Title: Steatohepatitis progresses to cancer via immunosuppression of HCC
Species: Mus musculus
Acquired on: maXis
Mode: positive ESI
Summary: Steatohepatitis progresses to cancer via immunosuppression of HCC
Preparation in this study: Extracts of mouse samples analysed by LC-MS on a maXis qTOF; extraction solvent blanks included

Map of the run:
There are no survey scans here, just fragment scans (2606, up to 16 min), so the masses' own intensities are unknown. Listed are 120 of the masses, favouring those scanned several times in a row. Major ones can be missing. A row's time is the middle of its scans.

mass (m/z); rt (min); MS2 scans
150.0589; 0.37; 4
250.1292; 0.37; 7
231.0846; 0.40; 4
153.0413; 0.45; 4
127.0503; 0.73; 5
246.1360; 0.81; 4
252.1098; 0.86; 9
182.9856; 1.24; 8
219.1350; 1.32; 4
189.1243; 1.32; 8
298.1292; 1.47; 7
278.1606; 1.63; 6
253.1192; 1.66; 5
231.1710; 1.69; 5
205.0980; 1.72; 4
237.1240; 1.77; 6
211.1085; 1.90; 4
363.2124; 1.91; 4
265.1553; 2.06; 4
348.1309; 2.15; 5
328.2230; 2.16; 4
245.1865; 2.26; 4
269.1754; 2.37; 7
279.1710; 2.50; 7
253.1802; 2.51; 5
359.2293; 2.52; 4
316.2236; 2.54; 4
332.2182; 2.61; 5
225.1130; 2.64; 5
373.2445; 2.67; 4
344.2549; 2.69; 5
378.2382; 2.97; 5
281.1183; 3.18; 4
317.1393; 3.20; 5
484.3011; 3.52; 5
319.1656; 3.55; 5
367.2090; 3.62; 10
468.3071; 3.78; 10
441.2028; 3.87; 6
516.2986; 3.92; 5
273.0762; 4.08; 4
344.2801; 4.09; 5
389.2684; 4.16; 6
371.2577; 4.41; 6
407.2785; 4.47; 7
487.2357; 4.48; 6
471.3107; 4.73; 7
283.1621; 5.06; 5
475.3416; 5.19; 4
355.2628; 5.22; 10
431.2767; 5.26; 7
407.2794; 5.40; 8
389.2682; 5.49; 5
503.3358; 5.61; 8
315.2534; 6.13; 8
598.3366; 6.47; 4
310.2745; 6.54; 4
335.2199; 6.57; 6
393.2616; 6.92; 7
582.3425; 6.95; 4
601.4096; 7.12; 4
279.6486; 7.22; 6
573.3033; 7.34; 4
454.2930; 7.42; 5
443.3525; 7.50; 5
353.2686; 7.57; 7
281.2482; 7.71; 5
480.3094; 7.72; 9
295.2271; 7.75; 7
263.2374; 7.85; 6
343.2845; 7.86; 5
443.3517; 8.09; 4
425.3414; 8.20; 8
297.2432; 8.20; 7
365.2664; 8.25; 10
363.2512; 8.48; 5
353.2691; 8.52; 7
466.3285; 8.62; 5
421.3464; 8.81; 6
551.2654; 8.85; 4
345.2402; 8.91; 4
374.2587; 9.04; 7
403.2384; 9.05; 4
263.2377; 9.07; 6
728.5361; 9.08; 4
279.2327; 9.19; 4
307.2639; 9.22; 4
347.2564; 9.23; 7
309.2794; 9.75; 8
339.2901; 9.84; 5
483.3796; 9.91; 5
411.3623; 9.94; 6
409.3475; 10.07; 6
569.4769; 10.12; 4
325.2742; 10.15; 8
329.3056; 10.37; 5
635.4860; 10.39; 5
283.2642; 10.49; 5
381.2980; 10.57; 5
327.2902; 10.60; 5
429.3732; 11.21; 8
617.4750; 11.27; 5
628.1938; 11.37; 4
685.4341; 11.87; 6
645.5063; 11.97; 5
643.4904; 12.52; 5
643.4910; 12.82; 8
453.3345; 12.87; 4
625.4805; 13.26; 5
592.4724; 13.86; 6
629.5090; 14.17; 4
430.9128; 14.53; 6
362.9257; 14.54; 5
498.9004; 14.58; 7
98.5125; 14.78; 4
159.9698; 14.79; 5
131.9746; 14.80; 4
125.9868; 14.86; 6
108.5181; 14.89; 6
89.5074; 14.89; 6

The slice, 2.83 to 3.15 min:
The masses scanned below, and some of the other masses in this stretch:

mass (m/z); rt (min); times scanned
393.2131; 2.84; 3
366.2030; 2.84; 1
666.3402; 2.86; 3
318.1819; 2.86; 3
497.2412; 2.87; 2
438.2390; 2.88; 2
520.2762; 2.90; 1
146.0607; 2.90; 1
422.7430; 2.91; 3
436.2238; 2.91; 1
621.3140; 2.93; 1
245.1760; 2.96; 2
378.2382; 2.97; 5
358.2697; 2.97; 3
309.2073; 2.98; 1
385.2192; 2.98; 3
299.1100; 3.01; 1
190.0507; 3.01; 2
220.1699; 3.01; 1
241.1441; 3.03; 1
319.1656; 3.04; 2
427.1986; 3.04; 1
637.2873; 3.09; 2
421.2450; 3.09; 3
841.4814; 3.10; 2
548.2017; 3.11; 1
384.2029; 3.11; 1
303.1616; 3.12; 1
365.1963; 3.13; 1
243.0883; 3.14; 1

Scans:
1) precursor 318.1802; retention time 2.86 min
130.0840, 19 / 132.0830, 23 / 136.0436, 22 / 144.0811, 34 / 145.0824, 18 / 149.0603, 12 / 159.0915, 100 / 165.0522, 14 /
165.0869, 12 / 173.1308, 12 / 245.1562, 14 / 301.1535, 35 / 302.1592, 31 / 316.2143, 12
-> C17H24N3O3+; most likely C17H23N3O3 as [M+H]+. No structure assigned. (p = 0.84). Class: Carboxylic acids and derivatives.
Peaks: 144.0811 C10H10N+ (C7H14N2O3 lost) | 149.0603 C9H9O2+ (C8H15N3O lost) | 159.0915 C10H11N2+ (C7H13NO3 lost) | 245.1562 C16H21O2+ (CH3N3O lost) | 301.1535 C17H21N2O3+ (NH3 lost)

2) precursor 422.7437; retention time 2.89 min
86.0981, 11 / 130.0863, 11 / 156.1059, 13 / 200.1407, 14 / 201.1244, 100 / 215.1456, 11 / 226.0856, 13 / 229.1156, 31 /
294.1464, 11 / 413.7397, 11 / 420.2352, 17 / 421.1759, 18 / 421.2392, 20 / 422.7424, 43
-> Small ions: 86.0981 C5H12N+. Formula: undetermined. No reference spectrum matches.

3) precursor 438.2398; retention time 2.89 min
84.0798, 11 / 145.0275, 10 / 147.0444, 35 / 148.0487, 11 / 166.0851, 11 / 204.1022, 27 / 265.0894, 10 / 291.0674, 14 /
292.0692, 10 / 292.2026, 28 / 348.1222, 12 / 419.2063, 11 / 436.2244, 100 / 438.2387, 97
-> The ion is C25H32N3O4+. A better scan would help confirm this.

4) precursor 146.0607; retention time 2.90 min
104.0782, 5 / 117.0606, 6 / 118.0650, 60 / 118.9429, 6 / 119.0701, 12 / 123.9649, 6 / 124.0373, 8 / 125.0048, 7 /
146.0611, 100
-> The ion is C9H8NO+. A better scan would help confirm this. (p = 0.97).
Peaks: 118.0650 C8H8N+ (CO lost) | 146.0611 precursor

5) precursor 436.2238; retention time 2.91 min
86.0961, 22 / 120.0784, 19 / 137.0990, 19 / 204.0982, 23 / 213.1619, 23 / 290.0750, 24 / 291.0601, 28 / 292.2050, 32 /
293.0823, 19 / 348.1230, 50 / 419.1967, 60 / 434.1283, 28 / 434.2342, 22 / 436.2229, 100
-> Best ion formula, uncertain: C25H30N3O4+. A better scan would help confirm this. (p = 0.74).
Peaks: 86.0961 C5H12N+ | 204.0982 C7H14N3O4+ | 213.1619 C11H21N2O2+ | 293.0823 C18H13O4+ (C7H17N3 lost) | 348.1230 C21H18NO4+ (C4H12N2 lost) | 419.1967 C25H27N2O4+ (NH3 lost) | 436.2229 precursor

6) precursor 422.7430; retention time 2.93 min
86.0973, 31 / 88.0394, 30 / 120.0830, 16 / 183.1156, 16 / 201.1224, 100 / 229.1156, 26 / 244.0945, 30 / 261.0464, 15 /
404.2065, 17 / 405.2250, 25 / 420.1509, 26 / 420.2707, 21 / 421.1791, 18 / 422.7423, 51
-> Small ions: 88.0394 C3H6NO2+, 86.0973 C5H12N+. Possible markers: 86.0973 (leucine or isoleucine immonium). Formula: undetermined. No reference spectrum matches.

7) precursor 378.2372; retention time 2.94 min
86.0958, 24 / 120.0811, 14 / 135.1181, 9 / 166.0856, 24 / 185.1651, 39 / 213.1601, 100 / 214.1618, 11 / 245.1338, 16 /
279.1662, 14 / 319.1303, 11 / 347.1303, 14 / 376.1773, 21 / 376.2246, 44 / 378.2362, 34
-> C20H32N3O4+; most likely C20H31N3O4 as [M+H]+. No structure assigned. (p = 0.92).
Candidates for C20H31N3O4 [M+H]+, with the chance of each: Leu-Val-Phe, CC(C)CC(N)C(=O)NC(C(=O)NC(Cc1ccccc1)C(=O)O)C(C)C 0.15 | Ile-Val-Phe, CCC(C)C(N)C(=O)NC(C(=O)NC(Cc1ccccc1)C(=O)O)C(C)C 0.08 | Val-Ile-Phe, CCC(C)C(NC(=O)C(N)C(C)C)C(=O)NC(Cc1ccccc1)C(=O)O 0.05 | Val-Leu-Phe, CC(C)CC(NC(=O)C(N)C(C)C)C(=O)NC(Cc1ccccc1)C(=O)O 0.04 | none of these 0.68
Peaks: 86.0958 C5H12N+ | 120.0811 C8H10N+ | 135.1181 C10H15+ | 166.0856 C9H12NO2+ | 185.1651 C10H21N2O+ (C10H11NO3 lost) | 213.1601 C11H21N2O2+ (C9H11NO2 lost) | 245.1338 C19H17+ | 378.2362 precursor

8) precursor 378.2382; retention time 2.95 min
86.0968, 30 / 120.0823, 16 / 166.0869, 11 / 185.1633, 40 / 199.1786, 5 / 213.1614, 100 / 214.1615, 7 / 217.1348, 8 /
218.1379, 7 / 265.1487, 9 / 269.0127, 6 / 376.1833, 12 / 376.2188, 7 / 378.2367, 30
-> C20H32N3O4+; most likely C20H31N3O4 as [M+H]+. No structure assigned. (p = 0.92).
Candidates for C20H31N3O4 [M+H]+, with the chance of each: Leu-Val-Phe, CC(C)CC(N)C(=O)NC(C(=O)NC(Cc1ccccc1)C(=O)O)C(C)C 0.15 | Ile-Val-Phe, CCC(C)C(N)C(=O)NC(C(=O)NC(Cc1ccccc1)C(=O)O)C(C)C 0.08 | Val-Ile-Phe, CCC(C)C(NC(=O)C(N)C(C)C)C(=O)NC(Cc1ccccc1)C(=O)O 0.05 | Val-Leu-Phe, CC(C)CC(NC(=O)C(N)C(C)C)C(=O)NC(Cc1ccccc1)C(=O)O 0.04 | none of these 0.68
Peaks: 86.0968 C5H12N+ | 120.0823 C8H10N+ | 166.0869 C9H12NO2+ | 213.1614 C11H21N2O2+ (C9H11NO2 lost) | 214.1615 C15H20N+ (C5H12N2O4 lost) | 217.1348 C13H17N2O+ (C7H15NO3 lost) | 218.1379 C10H20NO4+ (C10H12N2 lost) | 378.2367 precursor

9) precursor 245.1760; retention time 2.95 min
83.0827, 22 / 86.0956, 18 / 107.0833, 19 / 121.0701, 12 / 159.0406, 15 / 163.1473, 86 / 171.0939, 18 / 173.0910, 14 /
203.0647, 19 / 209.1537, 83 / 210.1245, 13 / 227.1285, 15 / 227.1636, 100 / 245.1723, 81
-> Losses from the precursor: 2 H2O to 209.1537. Small ions: 86.0956 C5H12N+. Possible markers: 86.0956 (leucine or isoleucine immonium). Formula: undetermined. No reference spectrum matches.

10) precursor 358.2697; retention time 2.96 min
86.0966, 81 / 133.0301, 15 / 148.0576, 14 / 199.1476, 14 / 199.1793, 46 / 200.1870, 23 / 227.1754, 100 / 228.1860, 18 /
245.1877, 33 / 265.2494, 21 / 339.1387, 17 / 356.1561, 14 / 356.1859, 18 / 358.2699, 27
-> The ion is C18H36N3O4+. A better scan would help confirm this. (p = 0.94).
Candidates for C18H35N3O4 [M+H]+, with the chance of each: Leu-leu-leu, CC(C)CC(N)C(=O)NC(CC(C)C)C(=O)NC(CC(C)C)C(=O)O 0.15 | Ile-Ile-Ile, CCC(C)C(N)C(=O)NC(C(=O)NC(C(=O)O)C(C)CC)C(C)CC 0.09 | Leu-Ile-Ile, CCC(C)C(NC(=O)C(NC(=O)C(N)CC(C)C)C(C)CC)C(=O)O 0.05 | Leu-Leu-Ile, CCC(C)C(NC(=O)C(CC(C)C)NC(=O)C(N)CC(C)C)C(=O)O 0.05 | Leu-Ile-Leu, CCC(C)C(NC(=O)C(N)CC(C)C)C(=O)NC(CC(C)C)C(=O)O 0.04 | none of these 0.62
Peaks: 86.0966 C5H12N+ | 133.0301 C8H5O2+ | 199.1476 C15H19+ | 199.1793 C11H23N2O+ (C7H13NO3 lost) | 227.1754 C12H23N2O2+ (C6H13NO2 lost) | 245.1877 C12H25N2O3+ (C6H11NO lost) | 358.2699 precursor

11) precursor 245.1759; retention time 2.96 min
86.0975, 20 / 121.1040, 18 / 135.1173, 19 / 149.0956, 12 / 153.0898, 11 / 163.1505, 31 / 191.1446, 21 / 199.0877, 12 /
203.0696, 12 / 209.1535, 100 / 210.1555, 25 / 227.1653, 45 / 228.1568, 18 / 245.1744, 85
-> Losses from the precursor: H2O to 227.1653, 2 H2O to 209.1535, 3 H2O to 191.1446. Small ions: 86.0975 C5H12N+. Possible markers: 86.0975 (leucine or isoleucine immonium). Formula: undetermined. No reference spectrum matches.

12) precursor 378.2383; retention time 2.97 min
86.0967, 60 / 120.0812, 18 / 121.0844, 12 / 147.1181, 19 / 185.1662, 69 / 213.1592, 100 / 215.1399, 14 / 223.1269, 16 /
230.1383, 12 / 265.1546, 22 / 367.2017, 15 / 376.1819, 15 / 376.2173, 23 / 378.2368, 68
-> C20H32N3O4+; most likely C20H31N3O4 as [M+H]+. No structure assigned. A better scan would help confirm this. (p = 0.76).
Candidates for C20H31N3O4 [M+H]+, with the chance of each: Leu-Val-Phe, CC(C)CC(N)C(=O)NC(C(=O)NC(Cc1ccccc1)C(=O)O)C(C)C 0.05 | Val-Ile-Phe, CCC(C)C(NC(=O)C(N)C(C)C)C(=O)NC(Cc1ccccc1)C(=O)O 0.05 | Ile-Val-Phe, CCC(C)C(N)C(=O)NC(C(=O)NC(Cc1ccccc1)C(=O)O)C(C)C 0.04 | none of these 0.86
Peaks: 86.0967 C5H12N+ | 120.0812 C8H10N+ | 147.1181 C11H15+ | 185.1662 C10H21N2O+ (C10H11NO3 lost) | 213.1592 C11H21N2O2+ (C9H11NO2 lost) | 215.1399 C10H19N2O3+ (C10H13NO lost) | 230.1383 C11H20NO4+ (C9H12N2 lost) | 265.1546 C14H21N2O3+ (C6H11NO lost) | 378.2368 precursor

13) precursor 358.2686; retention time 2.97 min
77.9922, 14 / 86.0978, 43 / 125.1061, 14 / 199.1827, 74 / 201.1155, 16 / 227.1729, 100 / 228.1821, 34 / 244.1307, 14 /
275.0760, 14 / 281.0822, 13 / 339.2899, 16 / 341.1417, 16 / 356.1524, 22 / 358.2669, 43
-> The ion is C18H36N3O4+. A better scan would help confirm this.

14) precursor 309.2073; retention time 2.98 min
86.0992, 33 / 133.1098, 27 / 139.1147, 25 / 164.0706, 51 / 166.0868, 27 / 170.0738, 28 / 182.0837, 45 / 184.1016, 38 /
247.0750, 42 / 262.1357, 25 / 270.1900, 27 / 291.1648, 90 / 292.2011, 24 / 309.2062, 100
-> Formula: undetermined. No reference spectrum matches.

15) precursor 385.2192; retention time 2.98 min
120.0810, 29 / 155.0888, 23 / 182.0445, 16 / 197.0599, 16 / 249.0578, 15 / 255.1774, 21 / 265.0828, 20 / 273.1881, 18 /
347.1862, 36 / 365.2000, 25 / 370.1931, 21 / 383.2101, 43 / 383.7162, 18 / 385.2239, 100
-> Small ions: 120.0810 C8H10N+. Possible markers: 120.0810 (phenylalanine immonium). Formula: undetermined. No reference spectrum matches.

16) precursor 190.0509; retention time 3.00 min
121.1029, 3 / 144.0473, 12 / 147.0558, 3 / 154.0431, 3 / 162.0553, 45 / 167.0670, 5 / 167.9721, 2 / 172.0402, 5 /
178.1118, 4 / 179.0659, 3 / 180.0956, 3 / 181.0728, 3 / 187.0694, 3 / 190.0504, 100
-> C10H8NO3+; most likely C10H7NO3 as [M+H]+. No structure assigned. A better scan would help confirm this. (p = 0.91).
Candidates for C10H7NO3 [M+H]+, with the chance of each: Kynurenic acid, O=C(O)c1cc(=O)c2ccccc2[nH]1 0.28 | 8-hydroxy-2-quinolinecarboxylic acid, O=C(O)c1ccc2cccc(O)c2n1 0.08 | none of these 0.64
Peaks: 162.0553 C9H8NO2+ (CO lost) | 172.0402 C10H6NO2+ (H2O lost) | 190.0504 precursor

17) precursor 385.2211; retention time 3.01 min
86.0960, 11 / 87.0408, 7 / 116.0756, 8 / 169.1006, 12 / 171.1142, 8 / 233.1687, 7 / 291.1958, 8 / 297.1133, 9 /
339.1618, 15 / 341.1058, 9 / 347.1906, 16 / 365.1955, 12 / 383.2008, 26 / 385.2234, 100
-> Small ions: 86.0960 C5H12N+. Possible markers: 86.0960 (leucine or isoleucine immonium). Formula: undetermined. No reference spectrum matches.

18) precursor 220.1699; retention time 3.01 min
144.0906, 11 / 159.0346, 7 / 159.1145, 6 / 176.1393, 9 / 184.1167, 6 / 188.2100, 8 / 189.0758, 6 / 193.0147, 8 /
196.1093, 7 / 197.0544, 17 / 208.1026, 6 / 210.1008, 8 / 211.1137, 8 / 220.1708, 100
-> The ion is C14H22NO+. A better scan would help confirm this.

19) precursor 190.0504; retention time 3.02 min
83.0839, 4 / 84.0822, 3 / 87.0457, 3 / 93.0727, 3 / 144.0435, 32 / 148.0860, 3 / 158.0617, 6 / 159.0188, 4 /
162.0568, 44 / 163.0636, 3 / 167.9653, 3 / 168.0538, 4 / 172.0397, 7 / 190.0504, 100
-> Tentatively Kynurenic acid, O=C(O)c1cc(=O)c2ccccc2[nH]1 (C10H7NO3, [M+H]+). A better scan would help confirm this. (p = 0.54).
Candidates for C10H7NO3 [M+H]+, with the chance of each: Kynurenic acid, O=C(O)c1cc(=O)c2ccccc2[nH]1 0.54 | 8-hydroxy-2-quinolinecarboxylic acid, O=C(O)c1ccc2cccc(O)c2n1 0.10 | none of these 0.36
Peaks: 144.0435 C9H6NO+ (CH2O2 lost) | 162.0568 C9H8NO2+ (CO lost) | 172.0397 C10H6NO2+ (H2O lost) | 190.0504 precursor

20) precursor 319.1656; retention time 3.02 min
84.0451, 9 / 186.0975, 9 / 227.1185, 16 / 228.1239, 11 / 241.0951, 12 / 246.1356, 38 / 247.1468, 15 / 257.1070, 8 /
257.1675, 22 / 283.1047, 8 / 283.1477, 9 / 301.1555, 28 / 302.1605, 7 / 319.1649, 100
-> Best ion formula, uncertain: C17H23N2O4+. (p = 0.67).
Candidates for C17H22N2O4 [M+H]+, with the chance of each: CCc1c(Cc2[nH]c(C(=O)O)c(C)c2CC)[nH]c(C(=O)O)c1C 0.15 | none of these 0.85
Peaks: 84.0451 C4H6NO+ | 227.1185 C14H15N2O+ (C3H8O3 lost) | 228.1239 C11H18NO4+ (C6H5N lost) | 247.1468 C14H19N2O2+ (C3H4O2 lost) | 257.1675 C16H21N2O+ (CH2O3 lost) | 301.1555 C17H21N2O3+ (H2O lost) | 319.1649 precursor

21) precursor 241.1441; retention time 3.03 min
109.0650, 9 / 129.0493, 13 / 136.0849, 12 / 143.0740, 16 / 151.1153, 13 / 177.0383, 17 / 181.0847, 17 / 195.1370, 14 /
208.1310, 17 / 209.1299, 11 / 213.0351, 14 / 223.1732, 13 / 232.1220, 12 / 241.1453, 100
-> Best ion formula, uncertain: C13H21O4+.

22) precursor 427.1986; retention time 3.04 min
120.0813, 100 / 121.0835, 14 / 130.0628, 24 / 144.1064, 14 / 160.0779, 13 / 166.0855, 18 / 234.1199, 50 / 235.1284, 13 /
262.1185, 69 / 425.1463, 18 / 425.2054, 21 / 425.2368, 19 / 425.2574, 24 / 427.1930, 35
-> C22H27N4O5+; most likely C22H26N4O5 as [M+H]+. No structure assigned. A better scan would help confirm this. (p = 0.74).
Candidates for C22H26N4O5 [M+H]+, with the chance of each: Asn-Phe-Phe, NC(=O)CC(N)C(=O)NC(Cc1ccccc1)C(=O)NC(Cc1ccccc1)C(=O)O 0.14 | Phe-Asn-Phe, NC(=O)CC(NC(=O)C(N)Cc1ccccc1)C(=O)NC(Cc1ccccc1)C(=O)O 0.08 | PheGlyGlyPhe, NC(Cc1ccccc1)C(=O)NCC(=O)NCC(=O)NC(Cc1ccccc1)C(=O)O 0.07 | none of these 0.71
Peaks: 120.0813 C8H10N+ | 235.1284 C9H19N2O5+ (C13H8N2 lost) | 262.1185 C13H16N3O3+ (C9H11NO2 lost)

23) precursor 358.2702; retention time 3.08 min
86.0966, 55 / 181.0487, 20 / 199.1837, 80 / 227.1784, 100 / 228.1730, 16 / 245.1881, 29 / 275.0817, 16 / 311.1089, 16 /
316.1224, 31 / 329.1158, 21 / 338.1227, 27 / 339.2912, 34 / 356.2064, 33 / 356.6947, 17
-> The ion is C18H36N3O4+. A better scan would help confirm this. Some main peaks are unassigned, so the spectrum may be mixed.

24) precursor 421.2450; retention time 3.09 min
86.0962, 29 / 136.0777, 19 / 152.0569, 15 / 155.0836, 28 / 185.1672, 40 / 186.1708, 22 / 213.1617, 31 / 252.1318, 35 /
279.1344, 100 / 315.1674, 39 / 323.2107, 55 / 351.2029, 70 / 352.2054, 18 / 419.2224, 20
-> Best ion formula, uncertain: C21H33N4O5+. Another ion of the same compound would help confirm this. (p = 0.74).
Peaks: 86.0962 C5H12N+ | 152.0569 C4H10NO5+ | 213.1617 C11H21N2O2+ | 279.1344 C14H19N2O4+ (C7H14N2O lost) | 315.1674 C13H23N4O5+ (C8H10 lost) | 323.2107 C16H27N4O3+ (C5H6O2 lost) | 351.2029 C17H27N4O4+ (C4H6O lost)

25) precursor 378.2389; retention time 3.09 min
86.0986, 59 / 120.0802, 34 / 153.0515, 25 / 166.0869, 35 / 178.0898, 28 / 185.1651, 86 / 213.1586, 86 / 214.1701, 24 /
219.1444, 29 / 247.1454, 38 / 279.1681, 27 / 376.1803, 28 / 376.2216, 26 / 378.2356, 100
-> Best ion formula, uncertain: C20H32N3O4+.

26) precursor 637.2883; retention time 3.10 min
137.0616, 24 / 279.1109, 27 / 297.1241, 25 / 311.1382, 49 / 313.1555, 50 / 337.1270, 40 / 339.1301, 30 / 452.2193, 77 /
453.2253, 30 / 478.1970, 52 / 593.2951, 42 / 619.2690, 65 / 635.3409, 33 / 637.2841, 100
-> C33H41N4O9+; most likely C33H40N4O9 as [M+H]+. No structure assigned. A better scan would help confirm this. (p = 0.87).
Peaks: 297.1241 C17H17N2O3+ | 313.1555 C18H21N2O3+ | 339.1301 C14H19N4O6+ | 478.1970 C26H28N3O6+ (C7H13NO3 lost) | 593.2951 C32H41N4O7+ (CO2 lost) | 637.2841 precursor

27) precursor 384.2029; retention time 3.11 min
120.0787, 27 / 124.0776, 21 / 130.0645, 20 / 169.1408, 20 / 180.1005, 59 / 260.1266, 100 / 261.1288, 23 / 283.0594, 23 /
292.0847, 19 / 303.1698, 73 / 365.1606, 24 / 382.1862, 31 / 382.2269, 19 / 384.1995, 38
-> Formula: undetermined. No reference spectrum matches.

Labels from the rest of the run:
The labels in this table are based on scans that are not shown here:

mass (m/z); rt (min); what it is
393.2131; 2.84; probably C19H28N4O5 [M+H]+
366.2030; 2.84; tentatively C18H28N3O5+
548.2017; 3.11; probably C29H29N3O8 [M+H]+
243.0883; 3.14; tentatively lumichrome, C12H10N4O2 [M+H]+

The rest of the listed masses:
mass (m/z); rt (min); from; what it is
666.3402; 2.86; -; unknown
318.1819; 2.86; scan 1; probably C17H23N3O3 [M+H]+
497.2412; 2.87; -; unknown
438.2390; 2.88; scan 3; probably C25H32N3O4+
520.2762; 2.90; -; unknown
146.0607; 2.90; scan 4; probably C9H8NO+
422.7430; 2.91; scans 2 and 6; unknown
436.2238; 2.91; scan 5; tentatively C25H30N3O4+
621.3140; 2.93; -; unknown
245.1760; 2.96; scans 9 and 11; unknown
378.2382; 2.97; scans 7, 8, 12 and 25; probably C20H31N3O4 [M+H]+
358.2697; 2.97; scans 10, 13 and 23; probably C18H36N3O4+
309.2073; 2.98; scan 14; unknown
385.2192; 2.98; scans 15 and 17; unknown
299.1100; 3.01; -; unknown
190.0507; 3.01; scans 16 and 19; tentatively Kynurenic acid, C10H7NO3 [M+H]+
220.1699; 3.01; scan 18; probably C14H22NO+
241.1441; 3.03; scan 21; tentatively C13H21O4+
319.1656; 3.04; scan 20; tentatively C17H23N2O4+
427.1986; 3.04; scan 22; probably C22H26N4O5 [M+H]+
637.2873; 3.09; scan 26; probably C33H40N4O9 [M+H]+
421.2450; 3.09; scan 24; tentatively C21H33N4O5+
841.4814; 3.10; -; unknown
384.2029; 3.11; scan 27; unknown
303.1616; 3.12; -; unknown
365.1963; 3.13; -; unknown